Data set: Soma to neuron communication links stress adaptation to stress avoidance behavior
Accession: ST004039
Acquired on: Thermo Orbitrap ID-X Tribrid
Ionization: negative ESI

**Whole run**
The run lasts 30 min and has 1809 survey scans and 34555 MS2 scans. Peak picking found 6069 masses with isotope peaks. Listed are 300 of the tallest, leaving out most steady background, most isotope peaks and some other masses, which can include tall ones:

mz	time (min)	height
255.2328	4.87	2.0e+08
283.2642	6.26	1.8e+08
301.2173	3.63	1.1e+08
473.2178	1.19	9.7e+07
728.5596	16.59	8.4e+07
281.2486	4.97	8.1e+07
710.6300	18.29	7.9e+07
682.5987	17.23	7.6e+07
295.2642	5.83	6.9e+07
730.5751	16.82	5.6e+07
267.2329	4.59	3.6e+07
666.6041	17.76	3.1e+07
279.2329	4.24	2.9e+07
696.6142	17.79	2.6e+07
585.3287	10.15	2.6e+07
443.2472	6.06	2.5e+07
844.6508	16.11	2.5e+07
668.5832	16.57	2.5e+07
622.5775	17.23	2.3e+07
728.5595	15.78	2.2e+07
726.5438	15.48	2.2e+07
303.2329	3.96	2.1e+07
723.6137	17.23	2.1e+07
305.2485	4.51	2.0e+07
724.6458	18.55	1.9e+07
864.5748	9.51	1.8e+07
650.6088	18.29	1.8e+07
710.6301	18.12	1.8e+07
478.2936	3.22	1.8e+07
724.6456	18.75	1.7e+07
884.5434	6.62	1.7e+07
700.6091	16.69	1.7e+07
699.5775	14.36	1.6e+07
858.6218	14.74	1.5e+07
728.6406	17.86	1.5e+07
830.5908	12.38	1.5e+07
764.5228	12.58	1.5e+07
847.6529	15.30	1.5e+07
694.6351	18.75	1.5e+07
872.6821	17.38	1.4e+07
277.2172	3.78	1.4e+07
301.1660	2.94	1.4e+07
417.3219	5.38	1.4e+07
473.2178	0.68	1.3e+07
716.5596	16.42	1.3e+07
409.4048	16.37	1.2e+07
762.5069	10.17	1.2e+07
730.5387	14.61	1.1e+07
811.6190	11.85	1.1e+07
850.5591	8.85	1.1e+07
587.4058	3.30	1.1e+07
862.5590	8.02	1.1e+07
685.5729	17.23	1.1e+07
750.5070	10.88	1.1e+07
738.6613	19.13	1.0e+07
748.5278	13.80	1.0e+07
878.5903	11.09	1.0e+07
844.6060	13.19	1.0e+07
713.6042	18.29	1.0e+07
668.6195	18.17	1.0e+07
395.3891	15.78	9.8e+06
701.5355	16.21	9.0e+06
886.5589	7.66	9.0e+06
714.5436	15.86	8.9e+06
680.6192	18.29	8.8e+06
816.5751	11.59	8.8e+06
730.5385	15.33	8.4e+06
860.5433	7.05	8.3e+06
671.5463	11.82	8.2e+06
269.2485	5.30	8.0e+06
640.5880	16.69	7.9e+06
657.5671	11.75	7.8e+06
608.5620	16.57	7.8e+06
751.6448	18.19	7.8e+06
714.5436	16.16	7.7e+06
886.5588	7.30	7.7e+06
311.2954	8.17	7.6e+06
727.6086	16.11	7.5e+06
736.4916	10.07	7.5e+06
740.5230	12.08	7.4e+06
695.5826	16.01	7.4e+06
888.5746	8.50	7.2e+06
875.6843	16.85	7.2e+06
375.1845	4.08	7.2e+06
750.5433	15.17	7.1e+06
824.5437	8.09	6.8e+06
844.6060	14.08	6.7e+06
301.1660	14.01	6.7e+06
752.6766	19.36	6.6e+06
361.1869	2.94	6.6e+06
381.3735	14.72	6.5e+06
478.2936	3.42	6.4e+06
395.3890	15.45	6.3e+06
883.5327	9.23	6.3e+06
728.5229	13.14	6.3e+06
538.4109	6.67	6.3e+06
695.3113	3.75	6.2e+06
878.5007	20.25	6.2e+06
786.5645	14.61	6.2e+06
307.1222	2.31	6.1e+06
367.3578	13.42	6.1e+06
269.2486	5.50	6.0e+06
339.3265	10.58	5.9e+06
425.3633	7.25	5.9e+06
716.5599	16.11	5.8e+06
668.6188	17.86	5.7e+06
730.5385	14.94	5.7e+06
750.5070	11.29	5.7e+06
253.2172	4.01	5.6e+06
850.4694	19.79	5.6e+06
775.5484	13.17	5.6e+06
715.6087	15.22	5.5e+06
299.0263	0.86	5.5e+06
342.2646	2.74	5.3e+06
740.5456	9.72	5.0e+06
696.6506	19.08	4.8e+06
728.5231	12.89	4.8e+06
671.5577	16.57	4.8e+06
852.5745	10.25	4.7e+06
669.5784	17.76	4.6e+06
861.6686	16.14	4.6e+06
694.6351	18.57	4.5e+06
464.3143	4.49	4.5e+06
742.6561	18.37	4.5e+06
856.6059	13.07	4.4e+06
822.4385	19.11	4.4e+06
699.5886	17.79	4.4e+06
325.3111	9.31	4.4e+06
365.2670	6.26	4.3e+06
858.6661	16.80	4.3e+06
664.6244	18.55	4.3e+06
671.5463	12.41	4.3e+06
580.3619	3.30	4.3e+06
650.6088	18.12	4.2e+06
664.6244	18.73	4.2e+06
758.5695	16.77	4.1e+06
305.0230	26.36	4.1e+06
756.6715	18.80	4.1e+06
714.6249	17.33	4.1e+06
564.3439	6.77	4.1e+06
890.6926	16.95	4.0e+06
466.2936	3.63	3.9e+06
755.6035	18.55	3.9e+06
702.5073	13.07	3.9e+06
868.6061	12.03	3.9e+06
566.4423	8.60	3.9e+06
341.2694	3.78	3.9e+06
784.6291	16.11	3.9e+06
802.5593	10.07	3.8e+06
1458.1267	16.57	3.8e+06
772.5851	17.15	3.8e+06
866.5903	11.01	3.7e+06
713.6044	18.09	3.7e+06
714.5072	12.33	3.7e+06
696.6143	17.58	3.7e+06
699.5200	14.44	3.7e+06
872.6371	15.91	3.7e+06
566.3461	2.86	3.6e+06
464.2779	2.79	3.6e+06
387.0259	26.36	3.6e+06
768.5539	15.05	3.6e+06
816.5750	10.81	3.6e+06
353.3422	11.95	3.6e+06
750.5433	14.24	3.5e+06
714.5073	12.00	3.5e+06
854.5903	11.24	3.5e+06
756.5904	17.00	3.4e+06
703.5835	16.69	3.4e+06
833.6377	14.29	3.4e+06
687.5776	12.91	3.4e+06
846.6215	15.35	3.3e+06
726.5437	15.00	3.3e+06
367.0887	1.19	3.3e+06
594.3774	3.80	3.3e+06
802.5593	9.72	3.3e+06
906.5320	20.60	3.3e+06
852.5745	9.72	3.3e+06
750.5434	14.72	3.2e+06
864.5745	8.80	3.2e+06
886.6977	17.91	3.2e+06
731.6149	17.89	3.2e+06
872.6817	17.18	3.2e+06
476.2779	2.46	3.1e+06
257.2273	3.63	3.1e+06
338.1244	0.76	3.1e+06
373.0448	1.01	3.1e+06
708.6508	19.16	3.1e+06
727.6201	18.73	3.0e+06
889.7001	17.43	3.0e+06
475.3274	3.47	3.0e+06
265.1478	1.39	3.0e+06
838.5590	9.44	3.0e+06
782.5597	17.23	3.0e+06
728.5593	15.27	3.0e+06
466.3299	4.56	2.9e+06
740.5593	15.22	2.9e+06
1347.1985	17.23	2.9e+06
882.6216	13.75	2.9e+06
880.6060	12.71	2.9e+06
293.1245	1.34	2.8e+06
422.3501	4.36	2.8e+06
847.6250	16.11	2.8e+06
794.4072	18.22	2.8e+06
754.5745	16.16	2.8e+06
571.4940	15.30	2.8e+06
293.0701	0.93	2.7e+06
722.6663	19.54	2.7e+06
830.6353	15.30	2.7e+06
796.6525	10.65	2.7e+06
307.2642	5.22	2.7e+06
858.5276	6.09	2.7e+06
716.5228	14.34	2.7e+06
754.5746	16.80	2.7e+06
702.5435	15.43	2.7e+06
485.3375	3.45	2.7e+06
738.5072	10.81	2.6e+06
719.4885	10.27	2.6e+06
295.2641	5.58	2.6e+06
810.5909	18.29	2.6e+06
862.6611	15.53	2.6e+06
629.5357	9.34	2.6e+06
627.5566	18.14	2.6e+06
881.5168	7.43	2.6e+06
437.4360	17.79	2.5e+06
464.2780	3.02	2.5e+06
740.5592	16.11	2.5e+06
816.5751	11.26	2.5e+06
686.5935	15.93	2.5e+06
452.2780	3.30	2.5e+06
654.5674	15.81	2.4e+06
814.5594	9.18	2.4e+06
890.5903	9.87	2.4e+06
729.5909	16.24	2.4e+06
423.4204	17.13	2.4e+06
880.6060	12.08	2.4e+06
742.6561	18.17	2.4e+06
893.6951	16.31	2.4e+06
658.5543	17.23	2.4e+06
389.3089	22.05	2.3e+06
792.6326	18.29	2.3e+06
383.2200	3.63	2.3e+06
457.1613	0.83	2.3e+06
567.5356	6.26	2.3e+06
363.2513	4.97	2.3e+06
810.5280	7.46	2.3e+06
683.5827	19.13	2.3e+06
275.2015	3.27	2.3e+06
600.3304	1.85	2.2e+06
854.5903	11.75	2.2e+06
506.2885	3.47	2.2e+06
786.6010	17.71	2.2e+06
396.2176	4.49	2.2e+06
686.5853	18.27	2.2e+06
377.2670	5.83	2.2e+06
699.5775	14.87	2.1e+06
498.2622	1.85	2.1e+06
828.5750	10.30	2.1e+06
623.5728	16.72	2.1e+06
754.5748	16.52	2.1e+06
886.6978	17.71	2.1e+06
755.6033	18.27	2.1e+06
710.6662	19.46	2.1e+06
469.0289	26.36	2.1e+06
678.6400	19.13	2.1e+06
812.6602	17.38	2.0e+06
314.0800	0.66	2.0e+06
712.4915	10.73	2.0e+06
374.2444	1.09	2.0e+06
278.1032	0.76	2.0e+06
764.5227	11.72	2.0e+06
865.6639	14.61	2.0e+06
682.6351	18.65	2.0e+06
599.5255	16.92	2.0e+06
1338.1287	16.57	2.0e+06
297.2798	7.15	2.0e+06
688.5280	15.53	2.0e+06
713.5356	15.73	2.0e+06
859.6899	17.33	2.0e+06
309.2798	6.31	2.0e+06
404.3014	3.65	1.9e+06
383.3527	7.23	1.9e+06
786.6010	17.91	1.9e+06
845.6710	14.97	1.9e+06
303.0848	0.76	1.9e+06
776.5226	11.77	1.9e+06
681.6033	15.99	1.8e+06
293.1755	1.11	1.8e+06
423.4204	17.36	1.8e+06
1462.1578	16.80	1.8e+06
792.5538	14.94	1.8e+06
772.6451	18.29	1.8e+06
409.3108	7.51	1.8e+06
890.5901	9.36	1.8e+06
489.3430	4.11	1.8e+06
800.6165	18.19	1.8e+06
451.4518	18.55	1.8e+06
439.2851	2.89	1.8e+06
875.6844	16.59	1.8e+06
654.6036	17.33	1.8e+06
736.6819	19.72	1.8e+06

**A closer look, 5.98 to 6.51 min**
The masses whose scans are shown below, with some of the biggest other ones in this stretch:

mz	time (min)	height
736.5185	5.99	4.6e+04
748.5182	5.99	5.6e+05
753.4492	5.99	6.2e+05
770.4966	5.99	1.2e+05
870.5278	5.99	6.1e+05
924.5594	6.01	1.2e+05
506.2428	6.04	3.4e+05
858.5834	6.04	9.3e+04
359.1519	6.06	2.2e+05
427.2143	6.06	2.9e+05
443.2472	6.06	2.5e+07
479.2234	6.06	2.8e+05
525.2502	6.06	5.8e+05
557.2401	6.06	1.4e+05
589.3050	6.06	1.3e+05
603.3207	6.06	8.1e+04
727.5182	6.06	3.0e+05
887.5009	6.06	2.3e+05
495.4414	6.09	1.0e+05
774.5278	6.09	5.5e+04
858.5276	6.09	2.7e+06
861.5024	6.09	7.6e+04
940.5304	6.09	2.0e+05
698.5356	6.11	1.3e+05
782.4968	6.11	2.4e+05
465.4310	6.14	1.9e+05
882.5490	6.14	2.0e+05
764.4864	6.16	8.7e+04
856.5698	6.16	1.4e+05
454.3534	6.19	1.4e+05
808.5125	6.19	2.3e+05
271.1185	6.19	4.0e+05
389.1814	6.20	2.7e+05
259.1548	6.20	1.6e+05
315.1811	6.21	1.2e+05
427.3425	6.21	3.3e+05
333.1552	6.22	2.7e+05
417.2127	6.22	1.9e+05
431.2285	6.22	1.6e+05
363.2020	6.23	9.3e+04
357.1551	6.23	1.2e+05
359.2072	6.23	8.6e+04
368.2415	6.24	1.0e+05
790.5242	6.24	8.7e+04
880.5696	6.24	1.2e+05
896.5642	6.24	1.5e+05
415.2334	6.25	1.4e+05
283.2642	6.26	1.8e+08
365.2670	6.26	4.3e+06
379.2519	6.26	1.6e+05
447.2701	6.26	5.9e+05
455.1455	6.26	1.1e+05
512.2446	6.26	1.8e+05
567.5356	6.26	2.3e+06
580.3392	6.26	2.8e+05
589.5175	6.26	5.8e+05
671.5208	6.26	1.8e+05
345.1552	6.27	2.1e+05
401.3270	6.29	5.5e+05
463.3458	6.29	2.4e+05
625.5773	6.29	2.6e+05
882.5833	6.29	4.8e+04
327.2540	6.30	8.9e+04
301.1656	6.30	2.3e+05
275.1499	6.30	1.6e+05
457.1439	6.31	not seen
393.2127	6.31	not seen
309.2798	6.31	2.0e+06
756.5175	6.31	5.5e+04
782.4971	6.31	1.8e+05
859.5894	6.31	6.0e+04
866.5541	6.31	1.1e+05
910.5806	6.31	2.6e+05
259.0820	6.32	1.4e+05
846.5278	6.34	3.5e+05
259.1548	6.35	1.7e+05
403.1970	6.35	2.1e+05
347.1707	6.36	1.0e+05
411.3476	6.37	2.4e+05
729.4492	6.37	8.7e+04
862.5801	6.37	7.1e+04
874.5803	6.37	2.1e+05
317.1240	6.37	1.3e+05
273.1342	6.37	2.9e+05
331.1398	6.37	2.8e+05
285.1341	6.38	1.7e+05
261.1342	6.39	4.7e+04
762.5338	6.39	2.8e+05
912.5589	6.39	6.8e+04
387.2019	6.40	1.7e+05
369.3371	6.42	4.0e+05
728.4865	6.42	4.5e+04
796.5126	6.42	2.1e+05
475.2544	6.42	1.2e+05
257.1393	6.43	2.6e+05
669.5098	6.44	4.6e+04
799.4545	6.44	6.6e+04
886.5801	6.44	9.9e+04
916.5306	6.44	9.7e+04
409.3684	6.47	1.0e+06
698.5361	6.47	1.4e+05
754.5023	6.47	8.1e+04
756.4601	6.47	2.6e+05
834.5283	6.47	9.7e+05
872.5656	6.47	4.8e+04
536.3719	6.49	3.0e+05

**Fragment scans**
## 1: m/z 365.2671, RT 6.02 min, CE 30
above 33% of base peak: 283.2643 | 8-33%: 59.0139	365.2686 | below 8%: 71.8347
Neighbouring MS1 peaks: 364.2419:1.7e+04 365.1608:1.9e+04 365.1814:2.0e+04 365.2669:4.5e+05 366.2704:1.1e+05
Ion formula probably C20H38NaO4-. This ion alone may not settle the call. Estimated probability 0.79.

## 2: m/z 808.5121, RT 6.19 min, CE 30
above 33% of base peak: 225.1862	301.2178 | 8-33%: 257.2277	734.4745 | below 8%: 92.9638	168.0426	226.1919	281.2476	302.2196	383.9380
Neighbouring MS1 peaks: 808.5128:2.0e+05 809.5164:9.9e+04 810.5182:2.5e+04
Assigned product ions: 734.4745 C41H69NO8P-, 301.2178 C20H29O2-, 225.1862 C14H25O2-. Lipid: PC 14:1_20:5 (C42H72NO8P, [M+CH3COO]-). Double-bond positions are not determined.

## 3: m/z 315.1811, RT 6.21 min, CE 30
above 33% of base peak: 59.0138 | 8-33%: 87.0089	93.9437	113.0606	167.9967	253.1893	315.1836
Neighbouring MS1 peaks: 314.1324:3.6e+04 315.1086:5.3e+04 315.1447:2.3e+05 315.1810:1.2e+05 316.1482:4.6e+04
Composition C16H27O6-; not identified further. Estimated probability 0.99.

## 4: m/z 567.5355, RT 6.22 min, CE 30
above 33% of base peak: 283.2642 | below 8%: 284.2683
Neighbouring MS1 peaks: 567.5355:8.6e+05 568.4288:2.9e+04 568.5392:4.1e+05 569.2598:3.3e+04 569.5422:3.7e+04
Composition C36H71O4-; not identified further. Estimated probability 1.00.

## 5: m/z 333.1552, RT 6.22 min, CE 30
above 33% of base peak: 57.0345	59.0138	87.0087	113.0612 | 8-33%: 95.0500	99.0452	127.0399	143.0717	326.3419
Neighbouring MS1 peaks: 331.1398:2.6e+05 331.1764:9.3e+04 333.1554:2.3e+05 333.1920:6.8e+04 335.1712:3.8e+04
Assigned product ions: 127.0399 C6H7O3-, 113.0612 C6H9O2-, 99.0452 C5H7O2-, 87.0087 C3H3O3-, 59.0138 C2H3O2-, 57.0345 C3H5O-. Composition C15H25O8-; not identified further. Estimated probability 0.98.

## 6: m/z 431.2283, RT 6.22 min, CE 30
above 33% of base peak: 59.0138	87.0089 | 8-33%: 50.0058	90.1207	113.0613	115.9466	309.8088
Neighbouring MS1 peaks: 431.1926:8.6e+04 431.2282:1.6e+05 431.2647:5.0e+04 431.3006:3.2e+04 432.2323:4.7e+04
Fragments: 113.0613 C6H9O2-, 87.0089 C3H3O3-, 59.0138 C2H3O2-. Composition C21H35O9-; not identified further. Estimated probability 0.97.

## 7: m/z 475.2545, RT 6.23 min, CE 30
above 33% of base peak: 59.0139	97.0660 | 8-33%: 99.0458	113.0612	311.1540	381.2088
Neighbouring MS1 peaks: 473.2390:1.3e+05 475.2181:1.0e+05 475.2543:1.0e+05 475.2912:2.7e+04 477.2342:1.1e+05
Assigned ions: 97.0660 C6H9O-, 59.0139 C2H3O2-. Composition C23H39O10-; not identified further. Estimated probability 0.96.

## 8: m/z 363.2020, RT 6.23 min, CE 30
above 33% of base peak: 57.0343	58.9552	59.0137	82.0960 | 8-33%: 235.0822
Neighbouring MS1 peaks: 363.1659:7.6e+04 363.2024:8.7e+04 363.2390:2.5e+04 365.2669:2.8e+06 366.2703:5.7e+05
Assigned ions: 59.0137 C2H3O2-, 57.0343 C3H5O-. Composition C17H31O8-; not identified further. Estimated probability 0.96.

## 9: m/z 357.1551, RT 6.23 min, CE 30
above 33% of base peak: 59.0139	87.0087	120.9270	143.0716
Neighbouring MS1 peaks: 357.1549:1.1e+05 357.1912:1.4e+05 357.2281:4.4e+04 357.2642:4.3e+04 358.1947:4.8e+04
Fragments: 143.0716 C7H11O3-, 87.0087 C3H3O3-, 59.0139 C2H3O2-. Composition C17H25O8-; not identified further. Estimated probability 0.91.

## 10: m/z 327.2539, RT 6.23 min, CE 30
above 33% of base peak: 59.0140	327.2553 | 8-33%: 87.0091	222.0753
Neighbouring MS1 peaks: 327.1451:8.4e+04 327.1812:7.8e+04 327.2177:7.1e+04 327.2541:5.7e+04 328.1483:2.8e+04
Fragments: 87.0091 C3H3O3-, 59.0140 C2H3O2-. Composition C19H35O4-; not identified further. Estimated probability 0.92.

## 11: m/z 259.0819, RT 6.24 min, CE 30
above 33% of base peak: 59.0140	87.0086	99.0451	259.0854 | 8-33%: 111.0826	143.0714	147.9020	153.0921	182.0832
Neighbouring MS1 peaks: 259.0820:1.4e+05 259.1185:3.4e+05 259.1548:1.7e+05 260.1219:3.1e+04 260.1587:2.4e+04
Fragment formulas: 87.0086 C3H3O3-, 59.0140 C2H3O2-. Composition C11H15O7-; not identified further. Estimated probability 0.99.

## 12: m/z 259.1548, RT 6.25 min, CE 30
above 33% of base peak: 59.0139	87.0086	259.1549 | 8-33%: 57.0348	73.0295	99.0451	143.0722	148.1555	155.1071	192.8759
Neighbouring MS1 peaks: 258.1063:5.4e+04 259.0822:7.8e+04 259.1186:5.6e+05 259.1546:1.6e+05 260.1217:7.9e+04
Composition C13H23O5-; not identified further. Estimated probability 1.00.

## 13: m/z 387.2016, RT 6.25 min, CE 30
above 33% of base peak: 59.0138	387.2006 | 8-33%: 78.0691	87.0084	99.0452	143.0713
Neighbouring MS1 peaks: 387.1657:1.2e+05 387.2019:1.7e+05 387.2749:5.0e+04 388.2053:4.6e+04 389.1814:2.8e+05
Fragments: 143.0713 C7H11O3-, 59.0138 C2H3O2-. Composition C19H31O8-; not identified further. Estimated probability 0.99.

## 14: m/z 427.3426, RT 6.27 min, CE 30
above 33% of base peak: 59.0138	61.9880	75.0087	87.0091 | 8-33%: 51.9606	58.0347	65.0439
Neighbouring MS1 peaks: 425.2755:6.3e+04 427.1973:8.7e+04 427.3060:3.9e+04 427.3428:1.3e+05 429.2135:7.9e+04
Composition C25H47O5-; not identified further. This ion alone may not settle the call. Estimated probability 0.94.

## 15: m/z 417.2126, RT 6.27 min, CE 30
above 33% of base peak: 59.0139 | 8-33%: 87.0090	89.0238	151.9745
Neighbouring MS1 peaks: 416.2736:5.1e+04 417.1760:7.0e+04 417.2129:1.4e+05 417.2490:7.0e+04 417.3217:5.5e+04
Fragments: 89.0238 C3H5O3-, 87.0090 C3H3O3-, 59.0139 C2H3O2-. Composition C20H33O9-; not identified further. Estimated probability 0.95.

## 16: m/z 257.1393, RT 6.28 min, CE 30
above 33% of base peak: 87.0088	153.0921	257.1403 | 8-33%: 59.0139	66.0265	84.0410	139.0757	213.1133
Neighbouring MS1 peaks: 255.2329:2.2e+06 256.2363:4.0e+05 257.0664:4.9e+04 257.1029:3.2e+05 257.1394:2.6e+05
Composition C13H21O5-; not identified further. Estimated probability 0.98.

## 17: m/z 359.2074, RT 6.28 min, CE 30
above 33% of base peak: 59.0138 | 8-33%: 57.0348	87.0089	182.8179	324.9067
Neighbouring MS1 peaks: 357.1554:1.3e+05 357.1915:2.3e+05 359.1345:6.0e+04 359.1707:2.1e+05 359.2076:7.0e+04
Peaks explained: 87.0089 C3H3O3-, 59.0138 C2H3O2-. Composition C18H31O7-; not identified further. Estimated probability 0.98.

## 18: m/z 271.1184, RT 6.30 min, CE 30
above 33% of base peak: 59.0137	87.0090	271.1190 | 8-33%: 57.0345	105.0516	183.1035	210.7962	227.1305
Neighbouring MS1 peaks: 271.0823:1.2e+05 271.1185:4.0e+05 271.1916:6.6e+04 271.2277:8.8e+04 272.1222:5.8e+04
Fragments: 87.0090 C3H3O3-, 59.0137 C2H3O2-. Composition C13H19O6-; not identified further. Estimated probability 0.99.

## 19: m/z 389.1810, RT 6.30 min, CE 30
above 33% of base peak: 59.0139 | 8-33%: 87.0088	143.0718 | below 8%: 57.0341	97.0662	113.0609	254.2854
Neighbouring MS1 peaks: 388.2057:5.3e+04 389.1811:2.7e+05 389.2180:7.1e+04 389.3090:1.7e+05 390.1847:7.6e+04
Fragments: 87.0088 C3H3O3-, 59.0139 C2H3O2-. Composition C18H29O9-; not identified further. Estimated probability 0.98.

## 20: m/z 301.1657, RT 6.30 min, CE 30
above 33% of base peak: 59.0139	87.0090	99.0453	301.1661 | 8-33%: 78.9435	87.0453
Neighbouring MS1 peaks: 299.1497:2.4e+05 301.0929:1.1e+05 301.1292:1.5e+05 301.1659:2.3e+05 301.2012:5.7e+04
Assigned product ions: 99.0453 C5H7O2-, 87.0453 C4H7O2-, 87.0090 C3H3O3-, 59.0139 C2H3O2-. Composition C15H25O6-; not identified further. Estimated probability 0.99.

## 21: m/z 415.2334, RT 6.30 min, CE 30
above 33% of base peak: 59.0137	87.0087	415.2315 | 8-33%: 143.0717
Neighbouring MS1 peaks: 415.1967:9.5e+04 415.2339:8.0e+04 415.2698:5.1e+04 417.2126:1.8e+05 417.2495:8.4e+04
Fragments: 143.0717 C7H11O3-, 87.0087 C3H3O3-, 59.0137 C2H3O2-. Composition C21H35O8-; not identified further. Estimated probability 0.98.

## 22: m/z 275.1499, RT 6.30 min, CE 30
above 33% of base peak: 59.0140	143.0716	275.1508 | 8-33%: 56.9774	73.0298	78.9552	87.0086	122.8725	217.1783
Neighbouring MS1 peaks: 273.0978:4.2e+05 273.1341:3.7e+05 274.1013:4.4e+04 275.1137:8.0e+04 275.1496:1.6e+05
Fragments: 143.0716 C7H11O3-, 87.0086 C3H3O3-, 73.0298 C3H5O2-, 59.0140 C2H3O2-. Composition C13H23O6-; not identified further. Estimated probability 0.99.

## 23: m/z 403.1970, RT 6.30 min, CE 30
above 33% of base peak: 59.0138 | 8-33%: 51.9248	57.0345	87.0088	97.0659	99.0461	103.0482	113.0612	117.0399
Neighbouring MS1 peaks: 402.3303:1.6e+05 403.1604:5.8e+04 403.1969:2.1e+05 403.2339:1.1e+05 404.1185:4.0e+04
Peaks explained: 97.0659 C6H9O-, 59.0138 C2H3O2-, 57.0345 C3H5O-. Composition C19H31O9-; not identified further. Estimated probability 0.99.

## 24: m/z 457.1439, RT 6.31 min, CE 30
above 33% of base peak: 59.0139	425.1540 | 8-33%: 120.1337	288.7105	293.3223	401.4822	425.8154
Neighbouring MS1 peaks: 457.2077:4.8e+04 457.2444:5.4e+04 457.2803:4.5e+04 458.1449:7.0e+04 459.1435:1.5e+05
Ranked ion formulas (unconfirmed): C31H21O4-, score 0.44.

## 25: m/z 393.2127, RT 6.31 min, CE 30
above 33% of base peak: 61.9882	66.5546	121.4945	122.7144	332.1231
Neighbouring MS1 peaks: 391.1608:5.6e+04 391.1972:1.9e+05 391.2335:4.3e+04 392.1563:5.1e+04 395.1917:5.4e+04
Composition C18H33O9-; not identified further. This ion alone may not settle the call. Some main peaks are unassigned, so the spectrum may be mixed.

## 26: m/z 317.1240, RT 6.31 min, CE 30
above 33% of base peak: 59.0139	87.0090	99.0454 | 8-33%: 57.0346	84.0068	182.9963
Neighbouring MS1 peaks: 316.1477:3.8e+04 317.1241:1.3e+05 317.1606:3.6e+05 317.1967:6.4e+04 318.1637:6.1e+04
Peaks explained: 99.0454 C5H7O2-, 87.0090 C3H3O3-, 59.0139 C2H3O2-, 57.0346 C3H5O-. Composition C14H21O8-; not identified further. Estimated probability 0.95.

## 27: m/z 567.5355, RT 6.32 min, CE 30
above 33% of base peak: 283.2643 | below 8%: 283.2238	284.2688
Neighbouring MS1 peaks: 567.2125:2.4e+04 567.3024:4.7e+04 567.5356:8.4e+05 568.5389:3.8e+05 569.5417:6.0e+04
Composition C36H71O4-; not identified further. Estimated probability 1.00.

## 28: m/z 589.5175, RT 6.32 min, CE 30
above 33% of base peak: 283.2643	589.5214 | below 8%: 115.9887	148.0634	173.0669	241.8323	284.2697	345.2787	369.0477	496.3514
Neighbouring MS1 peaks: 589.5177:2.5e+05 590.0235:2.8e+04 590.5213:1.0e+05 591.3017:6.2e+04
Composition C36H70NaO4-; not identified further. This ion alone may not settle the call. Estimated probability 0.98.

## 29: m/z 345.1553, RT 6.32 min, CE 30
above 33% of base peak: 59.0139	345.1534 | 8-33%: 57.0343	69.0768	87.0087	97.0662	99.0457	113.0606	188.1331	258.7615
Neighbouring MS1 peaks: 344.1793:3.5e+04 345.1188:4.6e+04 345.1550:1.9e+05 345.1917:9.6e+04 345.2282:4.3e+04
Assigned product ions: 113.0606 C6H9O2-, 99.0457 C5H7O2-, 97.0662 C6H9O-, 87.0087 C3H3O3-, 59.0139 C2H3O2-, 57.0343 C3H5O-. Composition C16H25O8-; not identified further. Estimated probability 0.97.

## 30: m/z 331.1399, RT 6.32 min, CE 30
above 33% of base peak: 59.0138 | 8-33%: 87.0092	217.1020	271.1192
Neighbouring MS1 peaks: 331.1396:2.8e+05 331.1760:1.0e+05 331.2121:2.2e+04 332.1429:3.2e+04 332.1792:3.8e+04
Fragments: 271.1192 C13H19O6-, 87.0092 C3H3O3-, 59.0138 C2H3O2-. Composition C15H23O8-; not identified further. Estimated probability 0.99.

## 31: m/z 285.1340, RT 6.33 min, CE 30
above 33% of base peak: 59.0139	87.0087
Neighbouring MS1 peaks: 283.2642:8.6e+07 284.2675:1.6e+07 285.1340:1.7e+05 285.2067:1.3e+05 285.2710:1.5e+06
Composition C14H21O6-; not identified further. Estimated probability 0.98.

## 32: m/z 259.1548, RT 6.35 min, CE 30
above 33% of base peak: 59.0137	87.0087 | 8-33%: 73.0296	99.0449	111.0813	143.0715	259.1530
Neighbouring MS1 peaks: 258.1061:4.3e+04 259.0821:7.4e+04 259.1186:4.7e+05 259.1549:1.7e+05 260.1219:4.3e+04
Assigned product ions: 143.0715 C7H11O3-, 87.0087 C3H3O3-, 59.0137 C2H3O2-. Composition C13H23O5-; not identified further. Estimated probability 1.00.

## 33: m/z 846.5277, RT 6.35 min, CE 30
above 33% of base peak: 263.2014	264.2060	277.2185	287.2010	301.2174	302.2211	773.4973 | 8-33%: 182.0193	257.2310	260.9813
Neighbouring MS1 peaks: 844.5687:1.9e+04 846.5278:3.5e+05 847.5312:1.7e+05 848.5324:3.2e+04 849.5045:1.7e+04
Peaks explained: 301.2174 C20H29O2-, 287.2010 C19H27O2-, 263.2014 C17H27O2-, 260.9813 C8H6O8P-. Lipid PC 38:8 (C46H76NO8P, [M+HCOO]-); chains and positions are not fixed. Estimated probability 1.00.

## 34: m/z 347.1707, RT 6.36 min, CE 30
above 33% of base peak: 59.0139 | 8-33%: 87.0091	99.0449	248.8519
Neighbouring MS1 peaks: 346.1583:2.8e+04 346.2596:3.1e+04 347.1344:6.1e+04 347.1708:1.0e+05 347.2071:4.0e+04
Assigned product ions: 87.0091 C3H3O3-, 59.0139 C2H3O2-. Composition C16H27O8-; not identified further. Estimated probability 0.99.

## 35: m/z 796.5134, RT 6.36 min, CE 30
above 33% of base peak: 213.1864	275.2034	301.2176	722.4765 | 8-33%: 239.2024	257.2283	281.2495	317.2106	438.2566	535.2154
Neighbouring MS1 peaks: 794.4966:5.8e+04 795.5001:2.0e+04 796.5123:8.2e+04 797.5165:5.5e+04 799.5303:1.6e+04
Peaks explained: 301.2176 C20H29O2-, 213.1864 C13H25O2-. [M+CH3COO]- of PC 13:0_20:5, C41H72NO8P (rule-based lipid annotation).

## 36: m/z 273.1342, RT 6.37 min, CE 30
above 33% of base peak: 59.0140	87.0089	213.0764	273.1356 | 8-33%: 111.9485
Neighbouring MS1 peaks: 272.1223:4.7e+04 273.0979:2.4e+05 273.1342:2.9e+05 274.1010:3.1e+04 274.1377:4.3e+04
Peaks explained: 213.0764 C10H13O5-, 59.0140 C2H3O2-. Composition C13H21O6-; not identified further. Estimated probability 0.99.

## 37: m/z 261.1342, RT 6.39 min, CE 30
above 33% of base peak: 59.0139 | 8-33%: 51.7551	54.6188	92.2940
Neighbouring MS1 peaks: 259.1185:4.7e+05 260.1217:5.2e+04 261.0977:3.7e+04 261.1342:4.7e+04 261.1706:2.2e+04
Ion C12H21O6-, likely [M-H]- of C12H22O6; structure open. A better scan would help confirm this. Estimated probability 0.79. The spectrum may be mixed.

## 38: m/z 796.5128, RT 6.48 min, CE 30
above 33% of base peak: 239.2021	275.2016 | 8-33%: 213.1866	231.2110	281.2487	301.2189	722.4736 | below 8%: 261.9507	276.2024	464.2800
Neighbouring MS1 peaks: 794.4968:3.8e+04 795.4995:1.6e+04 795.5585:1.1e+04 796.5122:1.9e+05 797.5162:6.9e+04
Assigned product ions: 275.2016 C18H27O2-, 239.2021 C15H27O2-. phosphatidylcholine; PC 15:1_18:4; C41H72NO8P; [M+CH3COO]-.

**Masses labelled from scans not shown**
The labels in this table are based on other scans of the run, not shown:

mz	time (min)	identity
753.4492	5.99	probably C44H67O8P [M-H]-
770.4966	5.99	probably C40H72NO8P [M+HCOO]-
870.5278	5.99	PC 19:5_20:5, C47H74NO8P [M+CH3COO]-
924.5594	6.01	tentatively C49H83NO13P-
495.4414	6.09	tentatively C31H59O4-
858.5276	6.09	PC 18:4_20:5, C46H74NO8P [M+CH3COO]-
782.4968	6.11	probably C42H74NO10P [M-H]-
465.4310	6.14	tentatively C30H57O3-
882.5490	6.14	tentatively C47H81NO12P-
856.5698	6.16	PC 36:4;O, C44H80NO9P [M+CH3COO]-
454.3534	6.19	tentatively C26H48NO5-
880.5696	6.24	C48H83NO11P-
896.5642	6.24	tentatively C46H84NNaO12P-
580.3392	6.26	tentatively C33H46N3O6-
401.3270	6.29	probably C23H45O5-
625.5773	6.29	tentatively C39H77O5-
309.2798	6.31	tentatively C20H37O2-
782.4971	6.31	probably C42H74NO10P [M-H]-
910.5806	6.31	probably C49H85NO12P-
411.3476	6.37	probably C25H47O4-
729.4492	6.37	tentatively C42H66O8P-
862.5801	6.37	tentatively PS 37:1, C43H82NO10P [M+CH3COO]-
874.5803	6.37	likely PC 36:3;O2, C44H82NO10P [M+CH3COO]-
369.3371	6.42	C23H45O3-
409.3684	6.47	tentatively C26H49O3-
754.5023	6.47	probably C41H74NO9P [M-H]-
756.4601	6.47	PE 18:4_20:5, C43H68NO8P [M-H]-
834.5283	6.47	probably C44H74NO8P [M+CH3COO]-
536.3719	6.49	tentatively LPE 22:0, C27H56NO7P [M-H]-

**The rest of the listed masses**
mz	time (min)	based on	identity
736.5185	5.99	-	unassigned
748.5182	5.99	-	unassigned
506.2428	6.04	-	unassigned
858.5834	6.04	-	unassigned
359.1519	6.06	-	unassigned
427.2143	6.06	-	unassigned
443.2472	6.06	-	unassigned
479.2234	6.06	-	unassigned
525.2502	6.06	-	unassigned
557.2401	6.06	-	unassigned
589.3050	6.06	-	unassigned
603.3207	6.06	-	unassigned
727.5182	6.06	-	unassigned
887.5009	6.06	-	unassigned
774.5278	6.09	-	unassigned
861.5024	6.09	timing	probably [M+NO3]- of the molecule that gives 858.5276 (PC 18:4_20:5)
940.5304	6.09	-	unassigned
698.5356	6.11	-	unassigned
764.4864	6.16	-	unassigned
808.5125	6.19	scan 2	PC 14:1_20:5, C42H72NO8P [M+CH3COO]-
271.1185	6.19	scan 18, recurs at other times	C13H19O6- (perhaps background, or a peak's tail)
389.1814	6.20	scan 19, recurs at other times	C18H29O9- (perhaps background, or a peak's tail)
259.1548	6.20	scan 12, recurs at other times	C13H23O5- (perhaps background, or a peak's tail)
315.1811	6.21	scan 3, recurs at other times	C16H27O6- (perhaps background, or a peak's tail)
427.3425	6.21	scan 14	probably C25H47O5-
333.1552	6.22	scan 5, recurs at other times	C15H25O8- (perhaps background, or a peak's tail)
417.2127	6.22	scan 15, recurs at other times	C20H33O9- (perhaps background, or a peak's tail)
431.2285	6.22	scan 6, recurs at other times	C21H35O9- (perhaps background, or a peak's tail)
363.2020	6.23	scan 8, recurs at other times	C17H31O8- (perhaps background, or a peak's tail)
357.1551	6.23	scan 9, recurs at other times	C17H25O8- (perhaps background, or a peak's tail)
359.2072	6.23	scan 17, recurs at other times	C18H31O7- (perhaps background, or a peak's tail)
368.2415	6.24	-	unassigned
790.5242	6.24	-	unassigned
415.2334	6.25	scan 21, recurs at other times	C21H35O8- (perhaps background, or a peak's tail)
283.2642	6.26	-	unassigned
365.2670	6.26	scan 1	tentatively C20H38NaO4-
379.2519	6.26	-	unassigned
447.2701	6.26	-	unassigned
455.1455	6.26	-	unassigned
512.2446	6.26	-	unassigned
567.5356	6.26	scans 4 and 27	C36H71O4-
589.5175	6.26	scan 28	probably C36H70NaO4-
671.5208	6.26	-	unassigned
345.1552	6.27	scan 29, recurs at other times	C16H25O8- (perhaps background, or a peak's tail)
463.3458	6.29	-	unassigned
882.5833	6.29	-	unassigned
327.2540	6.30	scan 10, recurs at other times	C19H35O4- (perhaps background, or a peak's tail)
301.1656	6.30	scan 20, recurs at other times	C15H25O6- (perhaps background, or a peak's tail)
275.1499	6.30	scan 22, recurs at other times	C13H23O6- (perhaps background, or a peak's tail)
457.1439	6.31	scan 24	unassigned
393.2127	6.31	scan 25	probably C18H33O9- (the spectrum may be mixed) (not in the survey scan, so doubtful)
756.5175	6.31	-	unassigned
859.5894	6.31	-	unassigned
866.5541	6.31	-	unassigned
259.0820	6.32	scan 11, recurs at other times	C11H15O7- (perhaps background, or a peak's tail)
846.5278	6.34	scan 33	PC 38:8, C46H76NO8P [M+HCOO]-
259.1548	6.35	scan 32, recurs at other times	C13H23O5- (perhaps background, or a peak's tail)
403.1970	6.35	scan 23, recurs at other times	C19H31O9- (perhaps background, or a peak's tail)
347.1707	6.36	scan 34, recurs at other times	C16H27O8- (perhaps background, or a peak's tail)
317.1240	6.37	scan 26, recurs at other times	C14H21O8- (perhaps background, or a peak's tail)
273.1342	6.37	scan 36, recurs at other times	C13H21O6- (perhaps background, or a peak's tail)
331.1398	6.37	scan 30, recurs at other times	C15H23O8- (perhaps background, or a peak's tail)
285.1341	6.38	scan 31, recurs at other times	C14H21O6- (perhaps background, or a peak's tail)
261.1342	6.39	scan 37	probably C12H22O6 [M-H]- (the spectrum may be mixed)
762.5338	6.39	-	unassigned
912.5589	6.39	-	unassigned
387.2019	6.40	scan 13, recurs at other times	C19H31O8- (perhaps background, or a peak's tail)
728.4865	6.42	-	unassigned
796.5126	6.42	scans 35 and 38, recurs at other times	PC 13:0_20:5, C41H72NO8P [M+CH3COO]- (perhaps background, or a peak's tail)
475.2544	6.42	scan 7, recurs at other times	C23H39O10- (perhaps background, or a peak's tail)
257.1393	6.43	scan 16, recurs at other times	C13H21O5- (perhaps background, or a peak's tail)
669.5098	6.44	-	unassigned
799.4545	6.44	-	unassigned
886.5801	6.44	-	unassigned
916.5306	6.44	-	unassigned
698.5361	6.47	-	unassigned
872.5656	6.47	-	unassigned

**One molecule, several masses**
- At 6.09 min, 2 masses probably come from one molecule, PC 18:4_20:5 (C46H74NO8P): 858.5276 [M+CH3COO]- and 861.5024 [M+NO3]-.